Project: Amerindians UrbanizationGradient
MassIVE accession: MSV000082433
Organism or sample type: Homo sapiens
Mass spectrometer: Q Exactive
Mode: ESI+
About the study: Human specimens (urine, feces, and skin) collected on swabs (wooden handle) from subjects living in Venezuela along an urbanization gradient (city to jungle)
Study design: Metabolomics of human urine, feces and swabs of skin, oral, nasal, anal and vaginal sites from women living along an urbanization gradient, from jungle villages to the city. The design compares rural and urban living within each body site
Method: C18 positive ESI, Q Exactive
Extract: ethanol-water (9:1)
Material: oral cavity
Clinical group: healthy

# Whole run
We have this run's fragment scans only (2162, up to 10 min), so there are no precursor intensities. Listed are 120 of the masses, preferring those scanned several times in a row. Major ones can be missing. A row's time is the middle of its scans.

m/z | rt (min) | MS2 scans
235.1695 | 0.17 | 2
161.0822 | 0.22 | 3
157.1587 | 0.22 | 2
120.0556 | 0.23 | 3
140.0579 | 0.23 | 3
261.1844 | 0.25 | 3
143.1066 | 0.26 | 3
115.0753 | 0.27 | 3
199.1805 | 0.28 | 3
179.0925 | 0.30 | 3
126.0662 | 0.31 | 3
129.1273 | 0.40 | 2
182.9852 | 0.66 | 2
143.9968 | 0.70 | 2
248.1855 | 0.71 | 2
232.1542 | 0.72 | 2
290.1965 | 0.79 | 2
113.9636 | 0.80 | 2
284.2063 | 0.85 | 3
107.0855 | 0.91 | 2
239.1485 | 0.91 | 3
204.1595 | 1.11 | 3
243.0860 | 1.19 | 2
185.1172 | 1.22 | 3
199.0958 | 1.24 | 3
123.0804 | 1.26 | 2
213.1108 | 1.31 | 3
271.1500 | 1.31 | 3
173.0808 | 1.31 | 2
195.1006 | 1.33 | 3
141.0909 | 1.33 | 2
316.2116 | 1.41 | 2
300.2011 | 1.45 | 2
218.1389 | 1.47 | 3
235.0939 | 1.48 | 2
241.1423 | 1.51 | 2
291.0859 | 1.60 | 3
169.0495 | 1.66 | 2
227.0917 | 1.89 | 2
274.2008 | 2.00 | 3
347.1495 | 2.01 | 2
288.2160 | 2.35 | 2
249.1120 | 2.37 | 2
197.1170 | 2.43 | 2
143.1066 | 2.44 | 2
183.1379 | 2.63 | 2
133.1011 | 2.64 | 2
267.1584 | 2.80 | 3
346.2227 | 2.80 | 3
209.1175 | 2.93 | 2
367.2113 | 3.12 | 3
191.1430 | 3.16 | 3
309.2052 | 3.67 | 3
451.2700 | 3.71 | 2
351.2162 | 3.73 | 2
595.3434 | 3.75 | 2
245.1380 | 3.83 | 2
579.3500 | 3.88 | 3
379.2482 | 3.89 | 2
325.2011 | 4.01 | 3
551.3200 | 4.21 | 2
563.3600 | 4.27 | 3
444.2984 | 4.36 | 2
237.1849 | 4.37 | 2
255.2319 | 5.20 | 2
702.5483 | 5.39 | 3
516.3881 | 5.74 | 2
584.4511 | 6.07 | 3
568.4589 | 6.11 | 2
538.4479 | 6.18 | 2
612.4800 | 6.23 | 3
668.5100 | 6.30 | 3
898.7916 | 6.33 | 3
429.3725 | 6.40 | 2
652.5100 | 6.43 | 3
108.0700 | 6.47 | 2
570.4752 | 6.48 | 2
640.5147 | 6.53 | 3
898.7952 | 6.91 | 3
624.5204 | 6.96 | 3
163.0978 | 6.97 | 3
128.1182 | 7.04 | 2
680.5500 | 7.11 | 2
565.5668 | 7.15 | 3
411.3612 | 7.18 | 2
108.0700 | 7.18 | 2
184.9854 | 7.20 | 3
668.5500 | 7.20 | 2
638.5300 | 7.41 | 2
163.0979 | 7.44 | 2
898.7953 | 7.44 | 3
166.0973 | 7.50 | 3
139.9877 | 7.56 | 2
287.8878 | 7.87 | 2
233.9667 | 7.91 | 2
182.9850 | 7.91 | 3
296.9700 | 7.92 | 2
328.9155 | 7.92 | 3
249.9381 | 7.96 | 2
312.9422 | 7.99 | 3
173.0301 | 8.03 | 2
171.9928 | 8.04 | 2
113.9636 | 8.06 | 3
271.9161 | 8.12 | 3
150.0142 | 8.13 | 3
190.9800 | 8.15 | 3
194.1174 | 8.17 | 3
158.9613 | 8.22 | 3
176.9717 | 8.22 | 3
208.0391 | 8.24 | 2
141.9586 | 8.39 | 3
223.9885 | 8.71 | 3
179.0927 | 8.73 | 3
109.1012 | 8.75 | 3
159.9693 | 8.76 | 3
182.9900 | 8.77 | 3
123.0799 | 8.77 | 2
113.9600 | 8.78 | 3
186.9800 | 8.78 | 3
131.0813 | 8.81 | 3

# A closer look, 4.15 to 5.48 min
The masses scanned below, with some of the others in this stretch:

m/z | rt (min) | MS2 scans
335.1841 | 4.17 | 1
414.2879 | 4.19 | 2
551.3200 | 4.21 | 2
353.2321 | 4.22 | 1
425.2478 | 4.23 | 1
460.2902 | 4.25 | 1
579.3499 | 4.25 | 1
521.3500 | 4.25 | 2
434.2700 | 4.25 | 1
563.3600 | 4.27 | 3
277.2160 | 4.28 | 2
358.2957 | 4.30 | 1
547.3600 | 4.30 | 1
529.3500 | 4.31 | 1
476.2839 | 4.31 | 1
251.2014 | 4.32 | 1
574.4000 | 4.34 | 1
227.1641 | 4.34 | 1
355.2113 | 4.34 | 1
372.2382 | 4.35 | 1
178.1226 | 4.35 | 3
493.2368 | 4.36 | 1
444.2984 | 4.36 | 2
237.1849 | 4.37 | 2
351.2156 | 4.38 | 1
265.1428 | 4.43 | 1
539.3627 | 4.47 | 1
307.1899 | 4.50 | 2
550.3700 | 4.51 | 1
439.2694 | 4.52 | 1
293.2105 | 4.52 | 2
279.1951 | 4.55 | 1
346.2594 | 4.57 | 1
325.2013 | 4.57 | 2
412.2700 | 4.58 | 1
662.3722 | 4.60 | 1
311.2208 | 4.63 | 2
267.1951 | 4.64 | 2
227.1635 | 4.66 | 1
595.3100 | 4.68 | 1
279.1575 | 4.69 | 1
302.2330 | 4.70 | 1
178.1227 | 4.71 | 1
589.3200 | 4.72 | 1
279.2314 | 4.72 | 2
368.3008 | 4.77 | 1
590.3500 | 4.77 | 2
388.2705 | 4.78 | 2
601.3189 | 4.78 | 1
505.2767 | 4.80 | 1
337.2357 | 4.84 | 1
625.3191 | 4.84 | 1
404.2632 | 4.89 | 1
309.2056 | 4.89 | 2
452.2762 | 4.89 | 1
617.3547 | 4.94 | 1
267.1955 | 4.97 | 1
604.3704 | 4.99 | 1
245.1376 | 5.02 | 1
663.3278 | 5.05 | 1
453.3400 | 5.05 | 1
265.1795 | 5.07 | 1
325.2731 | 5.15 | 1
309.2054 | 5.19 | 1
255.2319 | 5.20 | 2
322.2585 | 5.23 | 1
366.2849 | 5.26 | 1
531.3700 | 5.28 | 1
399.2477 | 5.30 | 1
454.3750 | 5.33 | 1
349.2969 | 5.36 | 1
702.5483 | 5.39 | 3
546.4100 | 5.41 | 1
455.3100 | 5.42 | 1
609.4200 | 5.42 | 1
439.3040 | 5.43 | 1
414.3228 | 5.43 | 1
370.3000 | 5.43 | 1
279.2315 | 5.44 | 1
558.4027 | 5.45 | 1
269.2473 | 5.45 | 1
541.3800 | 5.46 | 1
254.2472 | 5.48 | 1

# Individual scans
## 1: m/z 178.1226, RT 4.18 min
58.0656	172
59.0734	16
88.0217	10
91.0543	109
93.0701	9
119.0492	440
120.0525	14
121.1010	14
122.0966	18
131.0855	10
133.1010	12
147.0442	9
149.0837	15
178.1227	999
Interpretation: The ion is C11H16NO+. Class: Benzene and substituted derivatives.
Chance of each structure for C11H16NO [M]+:
- (3-formylphenyl)methyl-trimethylazanium, C[N+](C)(C)Cc1cccc(C=O)c1, p=0.30
- (2-formylphenyl)methyl-trimethylazanium, C[N+](C)(C)Cc1ccccc1C=O, p=0.27
- trimethyl(phenacyl)azanium, C[N+](C)(C)CC(=O)c1ccccc1, p=0.16
- (4-formylphenyl)methyl-trimethylazanium, C[N+](C)(C)Cc1ccc(C=O)cc1, p=0.04
- not listed, p=0.23
Peaks:
- m/z 58.0656 C3H8N+
- m/z 91.0543 C7H7+
- m/z 119.0492 C8H7O+
- m/z 122.0966 C8H12N+
- m/z 178.1227 C11H16NO+ (precursor)

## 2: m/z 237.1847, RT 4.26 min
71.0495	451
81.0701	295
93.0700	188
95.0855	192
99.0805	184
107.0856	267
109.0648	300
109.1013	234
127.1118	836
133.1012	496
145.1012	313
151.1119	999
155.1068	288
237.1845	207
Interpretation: The ion is C15H25O2+.
Peaks:
- m/z 71.0495 C4H7O+
- m/z 81.0701 C6H9+
- m/z 93.0700 C7H9+
- m/z 95.0855 C7H11+
- m/z 99.0805 C6H11O+
- m/z 107.0856 C8H11+
- m/z 109.0648 C7H9O+
- m/z 109.1013 C8H13+
- m/z 127.1118 C8H15O+
- m/z 151.1119 C10H15O+
- m/z 155.1068 C9H15O2+
- m/z 237.1845 C15H25O2+ (precursor)

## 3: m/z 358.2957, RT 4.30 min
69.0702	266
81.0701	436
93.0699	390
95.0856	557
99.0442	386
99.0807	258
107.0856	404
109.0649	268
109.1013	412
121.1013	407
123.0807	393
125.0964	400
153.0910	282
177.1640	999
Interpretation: Best ion formula, uncertain: C20H40NO4+.
Peaks:
- m/z 69.0702 C5H9+
- m/z 81.0701 C6H9+
- m/z 93.0699 C7H9+
- m/z 95.0856 C7H11+
- m/z 99.0442 C5H7O2+
- m/z 99.0807 C6H11O+
- m/z 107.0856 C8H11+
- m/z 109.0649 C7H9O+
- m/z 109.1013 C8H13+
- m/z 153.0910 C9H13O2+
- m/z 177.1640 C13H21+

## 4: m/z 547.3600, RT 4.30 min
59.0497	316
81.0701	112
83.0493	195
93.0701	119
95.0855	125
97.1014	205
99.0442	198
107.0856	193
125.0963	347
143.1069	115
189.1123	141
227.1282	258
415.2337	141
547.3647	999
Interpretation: Small ions: 143.1069 C8H15O2+, 107.0856 C8H11+, 99.0442 C5H7O2+, 97.1014 C7H13+, 95.0855 C7H11+, 93.0701 C7H9+, 83.0493 C5H7O+, 81.0701 C6H9+, 59.0497 C3H7O+. Ranked ion formulas (unconfirmed): C27H51N2O9+ 0.17; C32H51O7+ 0.13; C28H55N2O4S2+ 0.08.

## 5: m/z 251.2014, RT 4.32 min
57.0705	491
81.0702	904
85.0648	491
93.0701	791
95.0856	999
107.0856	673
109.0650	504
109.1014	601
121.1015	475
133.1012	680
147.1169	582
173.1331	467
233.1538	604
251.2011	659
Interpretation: Ion C16H27O2+, likely [M+H]+ of C16H26O2; structure open.
Peaks:
- m/z 57.0705 C4H9+
- m/z 81.0702 C6H9+
- m/z 85.0648 C5H9O+
- m/z 93.0701 C7H9+
- m/z 95.0856 C7H11+
- m/z 107.0856 C8H11+
- m/z 109.0650 C7H9O+
- m/z 109.1014 C8H13+
- m/z 147.1169 C11H15+
- m/z 173.1331 C13H17+
- m/z 251.2011 C16H27O2+ (precursor)

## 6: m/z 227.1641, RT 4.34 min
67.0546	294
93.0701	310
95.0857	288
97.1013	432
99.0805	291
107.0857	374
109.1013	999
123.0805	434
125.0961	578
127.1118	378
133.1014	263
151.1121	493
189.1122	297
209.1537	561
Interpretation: The ion is C13H23O3+.
Peaks:
- m/z 67.0546 C5H7+
- m/z 93.0701 C7H9+
- m/z 95.0857 C7H11+
- m/z 97.1013 C7H13+
- m/z 99.0805 C6H11O+
- m/z 107.0857 C8H11+
- m/z 109.1013 C8H13+
- m/z 127.1118 C8H15O+
- m/z 151.1121 C10H15O+
- m/z 209.1537 C13H21O2+

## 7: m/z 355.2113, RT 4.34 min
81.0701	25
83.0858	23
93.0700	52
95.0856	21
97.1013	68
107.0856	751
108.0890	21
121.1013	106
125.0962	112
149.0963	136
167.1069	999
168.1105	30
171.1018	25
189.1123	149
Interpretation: Ion C19H31O6+, likely [M+H]+ of C19H30O6; structure open.
Peaks:
- m/z 93.0700 C7H9+
- m/z 97.1013 C7H13+
- m/z 107.0856 C8H11+
- m/z 149.0963 C10H13O+
- m/z 167.1069 C10H15O2+
- m/z 189.1123 C9H17O4+

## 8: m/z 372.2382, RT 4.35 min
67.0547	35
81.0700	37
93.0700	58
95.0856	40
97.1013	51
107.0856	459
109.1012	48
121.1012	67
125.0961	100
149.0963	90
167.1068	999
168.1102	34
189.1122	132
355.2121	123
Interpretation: Elutes with scan 7, and the two masses fit one molecule, C19H30O6, as [M+H]+ there and [M+NH4]+ here. That would make the ion C19H34NO6+.
Peaks:
- m/z 93.0700 C7H9+
- m/z 95.0856 C7H11+
- m/z 97.1013 C7H13+
- m/z 107.0856 C8H11+
- m/z 109.1012 C8H13+
- m/z 149.0963 C10H13O+
- m/z 167.1068 C10H15O2+
- m/z 189.1122 C9H17O4+
- m/z 355.2121 C19H31O6+

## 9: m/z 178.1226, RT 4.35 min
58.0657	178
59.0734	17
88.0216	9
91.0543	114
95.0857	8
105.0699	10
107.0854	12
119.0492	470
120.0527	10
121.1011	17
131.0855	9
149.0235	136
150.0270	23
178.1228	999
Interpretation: Ion C11H16NO+, likely [M]+ of C11H16NO; structure open.
Peaks:
- m/z 58.0657 C3H8N+
- m/z 91.0543 C7H7+
- m/z 119.0492 C8H7O+
- m/z 178.1228 C11H16NO+ (precursor)

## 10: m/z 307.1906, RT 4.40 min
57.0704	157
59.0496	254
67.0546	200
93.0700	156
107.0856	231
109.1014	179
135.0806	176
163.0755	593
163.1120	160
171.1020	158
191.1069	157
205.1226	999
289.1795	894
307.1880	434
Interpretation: The ion is C18H27O4+.
Peaks:
- m/z 57.0704 C4H9+
- m/z 59.0496 C3H7O+
- m/z 67.0546 C5H7+
- m/z 93.0700 C7H9+
- m/z 107.0856 C8H11+
- m/z 109.1014 C8H13+
- m/z 163.0755 C10H11O2+
- m/z 163.1120 C11H15O+
- m/z 171.1020 C9H15O3+
- m/z 191.1069 C12H15O2+
- m/z 205.1226 C13H17O2+
- m/z 289.1795 C18H25O3+
- m/z 307.1880 C18H27O4+ (precursor)

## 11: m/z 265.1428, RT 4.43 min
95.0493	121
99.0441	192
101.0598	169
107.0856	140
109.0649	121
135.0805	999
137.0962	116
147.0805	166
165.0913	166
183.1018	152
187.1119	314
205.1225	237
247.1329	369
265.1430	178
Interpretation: The ion is C15H21O4+.
Peaks:
- m/z 95.0493 C6H7O+
- m/z 99.0441 C5H7O2+
- m/z 101.0598 C5H9O2+
- m/z 107.0856 C8H11+
- m/z 109.0649 C7H9O+
- m/z 137.0962 C9H13O+
- m/z 147.0805 C10H11O+
- m/z 165.0913 C10H13O2+
- m/z 183.1018 C10H15O3+
- m/z 187.1119 C13H15O+
- m/z 205.1225 C13H17O2+
- m/z 247.1329 C15H19O3+
- m/z 265.1430 C15H21O4+ (precursor)

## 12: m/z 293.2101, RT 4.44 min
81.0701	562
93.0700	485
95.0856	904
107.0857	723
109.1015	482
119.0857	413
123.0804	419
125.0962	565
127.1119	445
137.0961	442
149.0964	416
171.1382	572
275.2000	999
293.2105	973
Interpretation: The ion is C18H29O3+. Class: Fatty Acyls.
Peaks:
- m/z 81.0701 C6H9+
- m/z 93.0700 C7H9+
- m/z 95.0856 C7H11+
- m/z 107.0857 C8H11+
- m/z 109.1015 C8H13+
- m/z 119.0857 C9H11+
- m/z 127.1119 C8H15O+
- m/z 137.0961 C9H13O+
- m/z 149.0964 C10H13O+
- m/z 171.1382 C10H19O2+
- m/z 275.2000 C18H27O2+
- m/z 293.2105 C18H29O3+ (precursor)

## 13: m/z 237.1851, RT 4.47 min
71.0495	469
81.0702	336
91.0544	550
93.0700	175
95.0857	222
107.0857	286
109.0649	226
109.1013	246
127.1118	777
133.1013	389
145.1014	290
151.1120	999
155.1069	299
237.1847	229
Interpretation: The ion is C15H25O2+.
Peaks:
- m/z 71.0495 C4H7O+
- m/z 81.0702 C6H9+
- m/z 91.0544 C7H7+
- m/z 93.0700 C7H9+
- m/z 95.0857 C7H11+
- m/z 107.0857 C8H11+
- m/z 109.0649 C7H9O+
- m/z 109.1013 C8H13+
- m/z 127.1118 C8H15O+
- m/z 151.1120 C10H15O+
- m/z 155.1069 C9H15O2+
- m/z 237.1847 C15H25O2+ (precursor)

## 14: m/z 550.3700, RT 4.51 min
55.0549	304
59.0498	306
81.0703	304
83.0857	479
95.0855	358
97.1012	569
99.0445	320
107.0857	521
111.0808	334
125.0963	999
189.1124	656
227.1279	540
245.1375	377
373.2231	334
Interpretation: Small ions: 111.0808 C7H11O+, 107.0857 C8H11+, 99.0445 C5H7O2+, 97.1012 C7H13+, 95.0855 C7H11+, 83.0857 C6H11+, 81.0703 C6H9+, 59.0498 C3H7O+, 55.0549 C4H7+.

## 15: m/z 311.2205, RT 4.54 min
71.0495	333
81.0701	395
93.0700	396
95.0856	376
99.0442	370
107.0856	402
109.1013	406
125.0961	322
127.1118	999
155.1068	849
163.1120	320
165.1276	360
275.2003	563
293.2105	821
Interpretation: The ion is C18H31O4+.
Peaks:
- m/z 71.0495 C4H7O+
- m/z 81.0701 C6H9+
- m/z 93.0700 C7H9+
- m/z 95.0856 C7H11+
- m/z 99.0442 C5H7O2+
- m/z 107.0856 C8H11+
- m/z 109.1013 C8H13+
- m/z 127.1118 C8H15O+
- m/z 155.1068 C9H15O2+
- m/z 163.1120 C11H15O+
- m/z 165.1276 C11H17O+
- m/z 275.2003 C18H27O2+
- m/z 293.2105 C18H29O3+

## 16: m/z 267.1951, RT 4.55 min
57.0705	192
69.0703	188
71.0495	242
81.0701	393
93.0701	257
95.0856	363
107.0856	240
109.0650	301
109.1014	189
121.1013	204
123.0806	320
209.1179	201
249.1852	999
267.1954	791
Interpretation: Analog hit: FA 18:2;O3 | [M+H-2H2O]+ | delta -26.0157 | -C2H2. (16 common, 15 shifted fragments) That gives C16H27O3+. The scaffold is a hypothesis.
Peaks:
- m/z 57.0705 C4H9+
- m/z 69.0703 C5H9+
- m/z 71.0495 C4H7O+
- m/z 81.0701 C6H9+
- m/z 93.0701 C7H9+
- m/z 95.0856 C7H11+
- m/z 107.0856 C8H11+
- m/z 109.0650 C7H9O+
- m/z 109.1014 C8H13+
- m/z 249.1852 C16H25O2+
- m/z 267.1954 C16H27O3+ (precursor)

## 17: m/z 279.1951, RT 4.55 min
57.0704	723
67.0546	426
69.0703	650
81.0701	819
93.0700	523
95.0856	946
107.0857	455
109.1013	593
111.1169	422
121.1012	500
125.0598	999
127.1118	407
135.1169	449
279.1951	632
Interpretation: The ion is C17H27O3+.
Peaks:
- m/z 57.0704 C4H9+
- m/z 67.0546 C5H7+
- m/z 69.0703 C5H9+
- m/z 81.0701 C6H9+
- m/z 93.0700 C7H9+
- m/z 95.0856 C7H11+
- m/z 107.0857 C8H11+
- m/z 109.1013 C8H13+
- m/z 111.1169 C8H15+
- m/z 125.0598 C7H9O2+
- m/z 127.1118 C8H15O+
- m/z 135.1169 C10H15+
- m/z 279.1951 C17H27O3+ (precursor)

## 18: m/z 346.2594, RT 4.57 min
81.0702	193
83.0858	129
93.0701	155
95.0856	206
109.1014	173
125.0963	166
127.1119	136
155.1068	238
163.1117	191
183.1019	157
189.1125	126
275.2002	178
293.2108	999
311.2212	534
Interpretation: Ion C18H36NO5+, likely [M+NH4]+ of C18H32O5; structure open.
Peaks:
- m/z 81.0702 C6H9+
- m/z 83.0858 C6H11+
- m/z 93.0701 C7H9+
- m/z 95.0856 C7H11+
- m/z 109.1014 C8H13+
- m/z 127.1119 C8H15O+
- m/z 155.1068 C9H15O2+
- m/z 163.1117 C11H15O+
- m/z 183.1019 C10H15O3+
- m/z 189.1125 C9H17O4+
- m/z 275.2002 C18H27O2+
- m/z 293.2108 C18H29O3+
- m/z 311.2212 C18H31O4+

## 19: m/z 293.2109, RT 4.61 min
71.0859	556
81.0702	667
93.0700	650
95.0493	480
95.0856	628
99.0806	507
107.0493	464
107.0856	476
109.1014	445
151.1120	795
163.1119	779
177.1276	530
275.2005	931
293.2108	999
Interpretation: The ion is C18H29O3+.
Peaks:
- m/z 71.0859 C5H11+
- m/z 81.0702 C6H9+
- m/z 93.0700 C7H9+
- m/z 95.0493 C6H7O+
- m/z 95.0856 C7H11+
- m/z 99.0806 C6H11O+
- m/z 107.0493 C7H7O+
- m/z 107.0856 C8H11+
- m/z 109.1014 C8H13+
- m/z 151.1120 C10H15O+
- m/z 163.1119 C11H15O+
- m/z 177.1276 C12H17O+
- m/z 275.2005 C18H27O2+
- m/z 293.2108 C18H29O3+ (precursor)

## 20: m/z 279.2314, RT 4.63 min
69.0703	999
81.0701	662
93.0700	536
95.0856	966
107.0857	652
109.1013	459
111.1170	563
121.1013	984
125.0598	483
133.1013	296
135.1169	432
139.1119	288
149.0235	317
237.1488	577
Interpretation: The ion is C18H31O2+. Class: Fatty Acyls.
Peaks:
- m/z 69.0703 C5H9+
- m/z 81.0701 C6H9+
- m/z 93.0700 C7H9+
- m/z 95.0856 C7H11+
- m/z 107.0857 C8H11+
- m/z 109.1013 C8H13+
- m/z 111.1170 C8H15+
- m/z 125.0598 C7H9O2+
- m/z 135.1169 C10H15+
- m/z 139.1119 C9H15O+

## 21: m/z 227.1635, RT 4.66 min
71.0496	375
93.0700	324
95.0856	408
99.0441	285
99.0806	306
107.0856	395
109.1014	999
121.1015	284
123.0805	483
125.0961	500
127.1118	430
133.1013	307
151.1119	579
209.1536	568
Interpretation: The ion is C13H23O3+.
Peaks:
- m/z 71.0496 C4H7O+
- m/z 93.0700 C7H9+
- m/z 95.0856 C7H11+
- m/z 99.0441 C5H7O2+
- m/z 99.0806 C6H11O+
- m/z 107.0856 C8H11+
- m/z 109.1014 C8H13+
- m/z 127.1118 C8H15O+
- m/z 151.1119 C10H15O+
- m/z 209.1536 C13H21O2+

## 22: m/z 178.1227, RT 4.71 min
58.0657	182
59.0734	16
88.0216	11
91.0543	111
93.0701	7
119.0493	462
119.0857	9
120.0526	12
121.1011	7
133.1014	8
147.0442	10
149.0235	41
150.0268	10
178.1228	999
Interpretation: The ion is C11H16NO+. Class: Benzene and substituted derivatives.
Chance of each structure for C11H16NO [M]+:
- (3-formylphenyl)methyl-trimethylazanium, C[N+](C)(C)Cc1cccc(C=O)c1, p=0.31
- (2-formylphenyl)methyl-trimethylazanium, C[N+](C)(C)Cc1ccccc1C=O, p=0.27
- trimethyl(phenacyl)azanium, C[N+](C)(C)CC(=O)c1ccccc1, p=0.16
- (4-formylphenyl)methyl-trimethylazanium, C[N+](C)(C)Cc1ccc(C=O)cc1, p=0.04
- not listed, p=0.22
Peaks:
- m/z 58.0657 C3H8N+
- m/z 91.0543 C7H7+
- m/z 119.0493 C8H7O+
- m/z 178.1228 C11H16NO+ (precursor)

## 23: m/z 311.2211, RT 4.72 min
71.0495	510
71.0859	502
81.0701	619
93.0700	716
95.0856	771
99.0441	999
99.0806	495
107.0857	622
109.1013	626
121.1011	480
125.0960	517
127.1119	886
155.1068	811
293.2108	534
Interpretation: The ion is C18H31O4+.
Peaks:
- m/z 71.0495 C4H7O+
- m/z 71.0859 C5H11+
- m/z 81.0701 C6H9+
- m/z 93.0700 C7H9+
- m/z 95.0856 C7H11+
- m/z 99.0441 C5H7O2+
- m/z 99.0806 C6H11O+
- m/z 107.0857 C8H11+
- m/z 109.1013 C8H13+
- m/z 127.1119 C8H15O+
- m/z 155.1068 C9H15O2+
- m/z 293.2108 C18H29O3+

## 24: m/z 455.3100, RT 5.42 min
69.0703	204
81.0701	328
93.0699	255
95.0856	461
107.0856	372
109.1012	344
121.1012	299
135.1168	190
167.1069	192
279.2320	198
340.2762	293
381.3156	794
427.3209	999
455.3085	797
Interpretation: Small ions: 135.1168 C10H15+, 109.1012 C8H13+, 107.0856 C8H11+, 95.0856 C7H11+, 93.0699 C7H9+, 81.0701 C6H9+, 69.0703 C5H9+.

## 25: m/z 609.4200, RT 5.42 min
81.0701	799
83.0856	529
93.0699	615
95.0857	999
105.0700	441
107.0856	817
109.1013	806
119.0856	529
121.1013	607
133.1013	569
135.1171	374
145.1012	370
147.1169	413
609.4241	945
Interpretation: Best ion formula, uncertain: C31H61O11+. This ion alone may not settle the call.
Peaks:
- m/z 81.0701 C6H9+
- m/z 83.0856 C6H11+
- m/z 93.0699 C7H9+
- m/z 95.0857 C7H11+
- m/z 105.0700 C8H9+
- m/z 107.0856 C8H11+
- m/z 109.1013 C8H13+
- m/z 119.0856 C9H11+
- m/z 135.1171 C10H15+
- m/z 145.1012 C11H13+
- m/z 147.1169 C11H15+
- m/z 609.4241 C31H61O11+ (precursor)

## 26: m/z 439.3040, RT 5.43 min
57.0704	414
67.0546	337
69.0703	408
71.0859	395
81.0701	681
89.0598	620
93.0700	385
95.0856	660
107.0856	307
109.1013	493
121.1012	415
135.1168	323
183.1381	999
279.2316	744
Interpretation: Ranked ion formulas (unconfirmed): C25H43O6+ 0.89. If C25H43O6+: assigned ions: 279.2316 C18H31O2+, 183.1381 C11H19O2+, 135.1168 C10H15+, 109.1013 C8H13+, 107.0856 C8H11+, 95.0856 C7H11+, 93.0700 C7H9+, 81.0701 C6H9+, 71.0859 C5H11+, 69.0703 C5H9+, 67.0546 C5H7+, 57.0704 C4H9+. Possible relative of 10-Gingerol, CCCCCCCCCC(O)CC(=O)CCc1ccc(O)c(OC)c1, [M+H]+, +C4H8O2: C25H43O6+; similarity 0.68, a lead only.

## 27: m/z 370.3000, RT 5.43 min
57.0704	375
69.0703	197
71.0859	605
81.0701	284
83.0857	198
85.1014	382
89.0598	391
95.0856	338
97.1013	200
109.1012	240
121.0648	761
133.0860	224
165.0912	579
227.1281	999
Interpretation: Small ions: 121.0648 C8H9O+, 109.1012 C8H13+, 97.1013 C7H13+, 95.0856 C7H11+, 89.0598 C4H9O2+, 85.1014 C6H13+, 83.0857 C6H11+, 81.0701 C6H9+, 71.0859 C5H11+, 69.0703 C5H9+, 57.0704 C4H9+. Often a marker: 89.0598 (polyethylene glycol unit); isomers are possible.

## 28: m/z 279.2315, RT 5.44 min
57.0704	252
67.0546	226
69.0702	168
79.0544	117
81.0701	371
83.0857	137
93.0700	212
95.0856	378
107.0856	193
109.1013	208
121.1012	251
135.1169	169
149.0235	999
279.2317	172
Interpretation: The ion is C18H31O2+. Class: Fatty Acyls. May be an in-source fragment.
Peaks:
- m/z 57.0704 C4H9+
- m/z 67.0546 C5H7+
- m/z 69.0702 C5H9+
- m/z 79.0544 C6H7+
- m/z 81.0701 C6H9+
- m/z 83.0857 C6H11+
- m/z 93.0700 C7H9+
- m/z 95.0856 C7H11+
- m/z 107.0856 C8H11+
- m/z 109.1013 C8H13+
- m/z 135.1169 C10H15+
- m/z 279.2317 C18H31O2+ (precursor)

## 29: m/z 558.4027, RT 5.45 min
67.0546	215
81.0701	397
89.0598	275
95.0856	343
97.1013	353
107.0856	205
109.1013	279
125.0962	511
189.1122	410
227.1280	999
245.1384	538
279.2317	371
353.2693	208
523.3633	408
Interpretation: Best ion formula, uncertain: C30H56NO8+.
Peaks:
- m/z 67.0546 C5H7+
- m/z 81.0701 C6H9+
- m/z 95.0856 C7H11+
- m/z 97.1013 C7H13+
- m/z 107.0856 C8H11+
- m/z 109.1013 C8H13+
- m/z 189.1122 C9H17O4+
- m/z 227.1280 C12H19O4+
- m/z 245.1384 C12H21O5+
- m/z 279.2317 C18H31O2+
- m/z 353.2693 C21H37O4+
- m/z 523.3633 C30H51O7+

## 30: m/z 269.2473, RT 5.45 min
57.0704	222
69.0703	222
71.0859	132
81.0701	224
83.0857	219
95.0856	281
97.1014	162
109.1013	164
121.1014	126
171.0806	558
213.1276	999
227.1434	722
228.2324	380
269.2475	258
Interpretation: The ion is C17H33O2+.

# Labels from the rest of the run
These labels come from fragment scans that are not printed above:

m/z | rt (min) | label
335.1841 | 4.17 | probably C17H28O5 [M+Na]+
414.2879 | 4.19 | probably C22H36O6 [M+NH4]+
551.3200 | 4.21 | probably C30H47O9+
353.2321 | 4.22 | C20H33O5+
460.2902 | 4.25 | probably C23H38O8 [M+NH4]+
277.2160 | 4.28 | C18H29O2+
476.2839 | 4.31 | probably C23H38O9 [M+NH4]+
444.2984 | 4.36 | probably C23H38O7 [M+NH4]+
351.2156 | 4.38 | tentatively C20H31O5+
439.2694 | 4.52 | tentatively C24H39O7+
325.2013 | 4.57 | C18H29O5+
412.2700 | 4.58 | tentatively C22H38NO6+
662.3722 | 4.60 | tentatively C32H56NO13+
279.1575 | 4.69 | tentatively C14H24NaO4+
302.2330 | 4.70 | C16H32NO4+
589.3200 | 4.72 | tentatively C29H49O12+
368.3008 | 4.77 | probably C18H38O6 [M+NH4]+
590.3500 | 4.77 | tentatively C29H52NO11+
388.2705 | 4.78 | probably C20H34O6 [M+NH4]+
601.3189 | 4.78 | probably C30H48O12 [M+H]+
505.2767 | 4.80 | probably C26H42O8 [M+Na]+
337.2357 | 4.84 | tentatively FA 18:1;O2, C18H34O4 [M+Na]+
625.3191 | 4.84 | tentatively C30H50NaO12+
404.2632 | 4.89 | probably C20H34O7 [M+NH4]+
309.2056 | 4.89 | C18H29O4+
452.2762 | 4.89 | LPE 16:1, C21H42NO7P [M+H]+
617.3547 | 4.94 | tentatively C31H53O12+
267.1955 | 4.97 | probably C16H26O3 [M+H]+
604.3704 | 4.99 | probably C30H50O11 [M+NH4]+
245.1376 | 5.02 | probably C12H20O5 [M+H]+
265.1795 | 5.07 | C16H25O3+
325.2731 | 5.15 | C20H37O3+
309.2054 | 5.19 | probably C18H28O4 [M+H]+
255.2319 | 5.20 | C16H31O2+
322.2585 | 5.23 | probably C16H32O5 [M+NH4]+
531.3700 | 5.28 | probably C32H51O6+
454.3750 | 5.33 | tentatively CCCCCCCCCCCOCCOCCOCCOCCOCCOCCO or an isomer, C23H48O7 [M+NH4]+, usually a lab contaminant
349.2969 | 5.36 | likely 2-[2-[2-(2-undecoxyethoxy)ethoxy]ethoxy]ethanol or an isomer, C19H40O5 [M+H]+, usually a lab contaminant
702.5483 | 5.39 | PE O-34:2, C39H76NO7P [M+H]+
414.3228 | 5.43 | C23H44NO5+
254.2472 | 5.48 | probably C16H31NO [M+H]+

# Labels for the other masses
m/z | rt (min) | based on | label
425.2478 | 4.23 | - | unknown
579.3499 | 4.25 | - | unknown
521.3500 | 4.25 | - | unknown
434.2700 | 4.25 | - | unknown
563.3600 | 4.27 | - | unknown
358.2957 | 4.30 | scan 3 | tentatively C20H40NO4+
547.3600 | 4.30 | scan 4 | unknown
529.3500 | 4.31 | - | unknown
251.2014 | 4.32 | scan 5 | probably C16H26O2 [M+H]+
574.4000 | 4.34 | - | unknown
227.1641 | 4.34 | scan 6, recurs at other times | C13H23O3+ (perhaps background, or a peak's tail)
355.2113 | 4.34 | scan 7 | probably C19H30O6 [M+H]+
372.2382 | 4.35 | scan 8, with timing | probably [M+NH4]+ of the molecule that gives 355.2113 (C19H30O6)
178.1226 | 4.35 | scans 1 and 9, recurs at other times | probably C11H16NO [M]+ (perhaps background, or a peak's tail)
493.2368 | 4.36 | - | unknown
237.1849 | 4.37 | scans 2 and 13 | C15H25O2+
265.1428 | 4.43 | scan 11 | C15H21O4+
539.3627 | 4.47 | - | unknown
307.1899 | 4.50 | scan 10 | C18H27O4+
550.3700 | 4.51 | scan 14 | unknown
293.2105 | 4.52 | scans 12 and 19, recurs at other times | C18H29O3+ (perhaps background, or a peak's tail)
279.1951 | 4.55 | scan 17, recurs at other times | C17H27O3+ (perhaps background, or a peak's tail)
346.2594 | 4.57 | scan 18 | probably C18H32O5 [M+NH4]+
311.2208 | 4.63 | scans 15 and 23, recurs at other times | C18H31O4+ (perhaps background, or a peak's tail)
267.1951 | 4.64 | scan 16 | C16H27O3+
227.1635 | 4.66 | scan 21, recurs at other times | C13H23O3+ (perhaps background, or a peak's tail)
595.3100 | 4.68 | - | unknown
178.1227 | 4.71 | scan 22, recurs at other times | C11H16NO+ (perhaps background, or a peak's tail)
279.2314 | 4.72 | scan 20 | C18H31O2+
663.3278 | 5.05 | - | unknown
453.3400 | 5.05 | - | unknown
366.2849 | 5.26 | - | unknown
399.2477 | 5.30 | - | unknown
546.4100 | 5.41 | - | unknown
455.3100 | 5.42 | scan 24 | unknown
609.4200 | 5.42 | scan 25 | tentatively C31H61O11+
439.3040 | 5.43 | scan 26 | unknown
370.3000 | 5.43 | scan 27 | unknown
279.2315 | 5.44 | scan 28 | C18H31O2+
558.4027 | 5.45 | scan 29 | tentatively C30H56NO8+
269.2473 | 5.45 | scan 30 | probably C17H33O2+
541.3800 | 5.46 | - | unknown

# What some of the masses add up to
- At 4.34 min, 2 masses probably come from one molecule, C19H30O6: 355.2113 [M+H]+ and 372.2382 [M+NH4]+.